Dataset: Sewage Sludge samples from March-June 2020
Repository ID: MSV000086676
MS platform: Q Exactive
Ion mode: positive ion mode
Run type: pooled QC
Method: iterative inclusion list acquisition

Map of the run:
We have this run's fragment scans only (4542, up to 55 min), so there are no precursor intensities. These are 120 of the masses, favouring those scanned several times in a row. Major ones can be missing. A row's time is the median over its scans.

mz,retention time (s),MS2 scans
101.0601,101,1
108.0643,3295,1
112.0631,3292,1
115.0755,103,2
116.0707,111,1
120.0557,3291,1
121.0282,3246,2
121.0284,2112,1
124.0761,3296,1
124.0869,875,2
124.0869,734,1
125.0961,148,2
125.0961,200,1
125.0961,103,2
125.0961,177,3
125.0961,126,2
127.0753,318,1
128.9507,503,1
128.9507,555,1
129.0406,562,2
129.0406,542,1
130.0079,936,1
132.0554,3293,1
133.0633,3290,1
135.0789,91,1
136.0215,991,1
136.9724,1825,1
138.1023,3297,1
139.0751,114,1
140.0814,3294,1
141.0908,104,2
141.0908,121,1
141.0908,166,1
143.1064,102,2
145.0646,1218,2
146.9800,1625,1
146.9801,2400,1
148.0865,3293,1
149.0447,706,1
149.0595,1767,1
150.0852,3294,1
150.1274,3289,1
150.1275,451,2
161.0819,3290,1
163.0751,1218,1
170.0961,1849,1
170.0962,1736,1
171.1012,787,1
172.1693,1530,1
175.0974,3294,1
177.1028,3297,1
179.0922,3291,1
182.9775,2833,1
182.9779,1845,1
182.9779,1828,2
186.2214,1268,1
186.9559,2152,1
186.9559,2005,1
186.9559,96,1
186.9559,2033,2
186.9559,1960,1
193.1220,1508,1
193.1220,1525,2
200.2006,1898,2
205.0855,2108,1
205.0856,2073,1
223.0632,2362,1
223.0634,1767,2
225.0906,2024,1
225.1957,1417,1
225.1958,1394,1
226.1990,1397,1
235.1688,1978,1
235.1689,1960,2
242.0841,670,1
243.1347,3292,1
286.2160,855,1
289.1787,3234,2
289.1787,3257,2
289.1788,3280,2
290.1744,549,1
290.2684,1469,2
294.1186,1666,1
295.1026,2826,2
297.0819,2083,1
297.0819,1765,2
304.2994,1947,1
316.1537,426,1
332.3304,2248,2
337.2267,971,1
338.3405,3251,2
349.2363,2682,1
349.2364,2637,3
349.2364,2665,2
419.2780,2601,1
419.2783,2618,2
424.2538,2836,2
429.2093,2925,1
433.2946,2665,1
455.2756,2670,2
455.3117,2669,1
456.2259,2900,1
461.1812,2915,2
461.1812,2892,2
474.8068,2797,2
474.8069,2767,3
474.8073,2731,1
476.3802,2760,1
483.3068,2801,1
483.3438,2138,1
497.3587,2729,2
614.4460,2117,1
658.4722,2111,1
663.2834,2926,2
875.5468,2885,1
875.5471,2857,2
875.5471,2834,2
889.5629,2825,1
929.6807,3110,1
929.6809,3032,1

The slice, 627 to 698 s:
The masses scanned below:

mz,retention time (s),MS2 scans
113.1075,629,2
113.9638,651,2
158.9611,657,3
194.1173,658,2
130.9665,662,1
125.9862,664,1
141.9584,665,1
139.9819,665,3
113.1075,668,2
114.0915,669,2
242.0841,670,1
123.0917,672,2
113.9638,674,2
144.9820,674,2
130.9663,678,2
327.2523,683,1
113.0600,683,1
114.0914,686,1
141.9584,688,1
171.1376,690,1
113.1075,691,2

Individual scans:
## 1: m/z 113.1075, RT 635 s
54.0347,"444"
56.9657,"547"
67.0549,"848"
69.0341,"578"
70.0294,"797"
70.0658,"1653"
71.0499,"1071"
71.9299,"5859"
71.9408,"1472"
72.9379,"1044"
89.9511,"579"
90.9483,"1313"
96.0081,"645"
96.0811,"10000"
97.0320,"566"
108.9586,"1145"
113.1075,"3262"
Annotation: Ion C6H13N2+, likely [M+H]+ of C6H12N2; structure open.

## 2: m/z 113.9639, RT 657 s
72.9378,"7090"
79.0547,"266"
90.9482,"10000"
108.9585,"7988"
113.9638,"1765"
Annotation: Likely iron adduct ion: FeC2H4NO+. Confidence 0.97.

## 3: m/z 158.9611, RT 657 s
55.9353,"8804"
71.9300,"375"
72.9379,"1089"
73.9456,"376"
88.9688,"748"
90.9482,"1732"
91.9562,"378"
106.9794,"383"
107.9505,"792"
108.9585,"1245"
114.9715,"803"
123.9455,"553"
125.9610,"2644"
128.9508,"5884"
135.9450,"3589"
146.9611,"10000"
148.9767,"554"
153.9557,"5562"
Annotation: Reads as inorganic or metal-containing ion. Confidence 0.80.

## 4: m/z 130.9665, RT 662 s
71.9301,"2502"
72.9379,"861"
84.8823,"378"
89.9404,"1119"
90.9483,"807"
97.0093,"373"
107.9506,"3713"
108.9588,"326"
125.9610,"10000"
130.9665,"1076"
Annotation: Reads as inorganic or metal-containing ion. Confidence 0.80.

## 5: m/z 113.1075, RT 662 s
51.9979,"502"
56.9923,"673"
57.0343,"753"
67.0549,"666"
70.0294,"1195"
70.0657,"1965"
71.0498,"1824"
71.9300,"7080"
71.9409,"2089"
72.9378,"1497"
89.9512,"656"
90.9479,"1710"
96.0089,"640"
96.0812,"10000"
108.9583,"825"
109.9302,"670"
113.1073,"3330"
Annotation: Ion C6H13N2+, likely [M+H]+ of C6H12N2; structure open.

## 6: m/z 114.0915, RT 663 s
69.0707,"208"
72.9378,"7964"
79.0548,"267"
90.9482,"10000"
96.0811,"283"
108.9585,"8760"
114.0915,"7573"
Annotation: Ion formula probably C6H12NO+. Some main peaks are unassigned, so the spectrum may be mixed.

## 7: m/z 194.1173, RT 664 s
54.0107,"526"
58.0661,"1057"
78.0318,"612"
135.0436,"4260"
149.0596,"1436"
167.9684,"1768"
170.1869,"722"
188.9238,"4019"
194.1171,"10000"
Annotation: The ion is C11H16NO2+. Confidence 0.99.
Candidates for C11H15NO2 [M+H]+, with the chance of each:
- 3,4-Methylenedioxy-N-methylamphetamine (MDMA), CNC(C)Cc1ccc2c(c1)OCO2 (41%)
- 1,3-Benzodioxolylbutanamine, CCC(N)Cc1ccc2c(c1)OCO2 (7%)
- Lobivine, CN(C)CCc1ccc2c(c1)OCO2 (6%)
- 3,4-Methylenedioxyphentermine, CC(C)(N)Cc1ccc2c(c1)OCO2 (4%)
- not listed (42%)
Peaks:
- 58.0661: C3H8N+
- 135.0436: C8H7O2+ loss of C3H9N
- 149.0596: C9H9O2+ loss of C2H7N
- 194.1171: precursor

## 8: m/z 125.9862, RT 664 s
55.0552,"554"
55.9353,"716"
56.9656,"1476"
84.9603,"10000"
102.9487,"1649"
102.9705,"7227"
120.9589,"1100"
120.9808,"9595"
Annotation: Reads as inorganic or metal-containing ion. Confidence 0.80.

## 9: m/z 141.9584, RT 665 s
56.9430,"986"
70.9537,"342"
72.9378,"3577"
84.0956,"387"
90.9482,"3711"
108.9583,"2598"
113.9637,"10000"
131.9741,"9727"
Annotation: Reads as inorganic or metal-containing ion. Confidence 0.80.

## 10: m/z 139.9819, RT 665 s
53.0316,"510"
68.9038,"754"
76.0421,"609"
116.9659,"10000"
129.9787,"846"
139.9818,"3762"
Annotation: Reads as inorganic or metal-containing ion. Confidence 0.65.

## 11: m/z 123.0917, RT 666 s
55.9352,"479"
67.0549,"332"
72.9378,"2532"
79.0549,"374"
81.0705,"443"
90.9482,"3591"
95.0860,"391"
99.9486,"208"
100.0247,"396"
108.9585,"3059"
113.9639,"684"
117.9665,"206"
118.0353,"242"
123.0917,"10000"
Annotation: Ion formula probably C7H11N2+. This spectrum alone may not be enough to confirm it.

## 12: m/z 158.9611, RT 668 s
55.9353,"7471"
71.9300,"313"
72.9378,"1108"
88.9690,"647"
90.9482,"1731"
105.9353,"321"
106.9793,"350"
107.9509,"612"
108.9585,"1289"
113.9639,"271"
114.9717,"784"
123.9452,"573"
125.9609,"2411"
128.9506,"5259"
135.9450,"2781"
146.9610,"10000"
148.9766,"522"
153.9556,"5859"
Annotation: Reads as inorganic or metal-containing ion. Confidence 0.80.

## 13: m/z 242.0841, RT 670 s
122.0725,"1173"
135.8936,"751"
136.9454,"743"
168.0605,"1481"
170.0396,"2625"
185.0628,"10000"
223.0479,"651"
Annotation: The ion is C11H16NO3S+. Confidence 1.00. Likely class: Benzene and substituted derivatives.
Peaks:
- 122.0725: C8H10O+•
- 168.0605: C9H12OS+•
- 170.0396: C8H10O2S+•
- 185.0628: C9H13O2S+ loss of C2H3NO

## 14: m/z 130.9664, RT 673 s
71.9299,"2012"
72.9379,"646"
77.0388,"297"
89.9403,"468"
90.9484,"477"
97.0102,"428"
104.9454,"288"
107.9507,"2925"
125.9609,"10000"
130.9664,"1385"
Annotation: Reads as inorganic or metal-containing ion. Confidence 0.80.

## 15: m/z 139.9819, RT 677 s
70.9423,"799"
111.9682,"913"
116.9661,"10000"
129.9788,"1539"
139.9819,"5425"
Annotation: Reads as inorganic or metal-containing ion. Confidence 0.65.

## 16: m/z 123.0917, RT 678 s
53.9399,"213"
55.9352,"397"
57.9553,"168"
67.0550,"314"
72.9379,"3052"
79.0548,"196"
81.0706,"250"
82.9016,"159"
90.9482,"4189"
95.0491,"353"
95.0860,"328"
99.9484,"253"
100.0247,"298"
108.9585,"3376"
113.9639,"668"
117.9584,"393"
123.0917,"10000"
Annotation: Ion formula probably C7H11N2+. This spectrum alone may not be enough to confirm it. Some main peaks are unassigned, so the spectrum may be mixed.

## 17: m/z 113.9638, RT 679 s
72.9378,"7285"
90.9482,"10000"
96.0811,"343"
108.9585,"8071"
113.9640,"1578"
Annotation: Likely iron adduct ion: FeC2H4NO+. Confidence 0.97.

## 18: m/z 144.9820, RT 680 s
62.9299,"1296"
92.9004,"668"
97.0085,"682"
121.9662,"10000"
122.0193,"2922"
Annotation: Reads as inorganic or metal-containing ion. Confidence 0.65.

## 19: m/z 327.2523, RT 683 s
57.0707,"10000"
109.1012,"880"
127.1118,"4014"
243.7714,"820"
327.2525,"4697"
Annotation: Ion formula probably C19H35O4+.
Peaks:
- 57.0707: C4H9+
- 109.1012: C8H13+
- 127.1118: C8H15O+
- 327.2525: precursor

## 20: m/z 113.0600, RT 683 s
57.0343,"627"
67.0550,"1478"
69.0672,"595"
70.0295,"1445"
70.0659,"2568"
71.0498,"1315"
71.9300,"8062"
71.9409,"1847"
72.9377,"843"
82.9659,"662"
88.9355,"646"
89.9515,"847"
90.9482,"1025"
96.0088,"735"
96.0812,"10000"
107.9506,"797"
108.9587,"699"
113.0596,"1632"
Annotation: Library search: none. No formula scored well. Mass differences fit C2H2O to 71.0498, CH2O2 to 67.0550.

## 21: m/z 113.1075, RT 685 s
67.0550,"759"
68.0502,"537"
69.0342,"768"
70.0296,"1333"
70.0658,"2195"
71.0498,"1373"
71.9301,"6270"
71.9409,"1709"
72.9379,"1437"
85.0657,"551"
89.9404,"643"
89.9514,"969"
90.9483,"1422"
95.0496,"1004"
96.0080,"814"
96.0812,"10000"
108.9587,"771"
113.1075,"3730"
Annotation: Ion C6H13N2+, likely [M+H]+ of C6H12N2; structure open.

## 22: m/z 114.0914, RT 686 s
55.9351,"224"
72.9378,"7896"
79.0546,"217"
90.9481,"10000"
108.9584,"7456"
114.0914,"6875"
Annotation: Ion formula probably C6H12NO+. Some main peaks are unassigned, so the spectrum may be mixed.

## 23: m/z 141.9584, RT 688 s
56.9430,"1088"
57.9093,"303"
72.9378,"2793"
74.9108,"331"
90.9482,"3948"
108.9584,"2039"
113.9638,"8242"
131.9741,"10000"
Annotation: Reads as inorganic or metal-containing ion. Confidence 0.80.

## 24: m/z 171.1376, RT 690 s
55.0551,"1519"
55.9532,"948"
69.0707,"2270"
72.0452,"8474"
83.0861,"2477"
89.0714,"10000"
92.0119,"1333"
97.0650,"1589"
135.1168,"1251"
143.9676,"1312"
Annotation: Ion C10H19O2+, likely [M+H]+ of C10H18O2; structure open.

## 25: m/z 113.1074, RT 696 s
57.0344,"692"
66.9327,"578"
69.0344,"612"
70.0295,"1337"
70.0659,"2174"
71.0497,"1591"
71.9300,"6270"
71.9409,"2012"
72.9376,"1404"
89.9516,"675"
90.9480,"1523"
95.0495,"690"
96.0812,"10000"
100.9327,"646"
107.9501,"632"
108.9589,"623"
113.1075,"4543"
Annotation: Ion C6H13N2+, likely [M+H]+ of C6H12N2; structure open.

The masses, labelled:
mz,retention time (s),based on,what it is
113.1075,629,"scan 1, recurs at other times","probably C6H12N2 [M+H]+ (perhaps background, or a peak's tail)"
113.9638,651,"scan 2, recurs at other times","probably an iron adduct ion (perhaps background, or a peak's tail)"
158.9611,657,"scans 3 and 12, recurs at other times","probably an inorganic or metal-containing ion (perhaps background, or a peak's tail)"
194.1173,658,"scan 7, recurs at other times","C11H16NO2+ (perhaps background, or a peak's tail)"
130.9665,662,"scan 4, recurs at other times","probably an inorganic or metal-containing ion (perhaps background, or a peak's tail)"
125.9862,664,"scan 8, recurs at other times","probably an inorganic or metal-containing ion (perhaps background, or a peak's tail)"
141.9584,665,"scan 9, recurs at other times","probably an inorganic or metal-containing ion (perhaps background, or a peak's tail)"
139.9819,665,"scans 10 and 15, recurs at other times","probably an inorganic or metal-containing ion (perhaps background, or a peak's tail)"
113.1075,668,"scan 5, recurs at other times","probably C6H12N2 [M+H]+ (perhaps background, or a peak's tail)"
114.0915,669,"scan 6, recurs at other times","tentatively C6H12NO+ (the spectrum may be mixed) (perhaps background, or a peak's tail)"
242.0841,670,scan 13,C11H16NO3S+
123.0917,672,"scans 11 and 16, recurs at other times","tentatively C7H11N2+ (perhaps background, or a peak's tail)"
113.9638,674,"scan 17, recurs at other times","probably an iron adduct ion (perhaps background, or a peak's tail)"
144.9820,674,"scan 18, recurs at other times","probably an inorganic or metal-containing ion (perhaps background, or a peak's tail)"
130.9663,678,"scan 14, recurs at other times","probably an inorganic or metal-containing ion (perhaps background, or a peak's tail)"
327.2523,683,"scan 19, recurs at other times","tentatively C19H35O4+ (perhaps background, or a peak's tail)"
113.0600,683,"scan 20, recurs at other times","unassigned (perhaps background, or a peak's tail)"
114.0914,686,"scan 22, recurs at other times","tentatively C6H12NO+ (the spectrum may be mixed) (perhaps background, or a peak's tail)"
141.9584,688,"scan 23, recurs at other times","probably an inorganic or metal-containing ion (perhaps background, or a peak's tail)"
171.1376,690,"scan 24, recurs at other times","probably C10H18O2 [M+H]+ (perhaps background, or a peak's tail)"
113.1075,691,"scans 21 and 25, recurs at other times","probably C6H12N2 [M+H]+ (perhaps background, or a peak's tail)"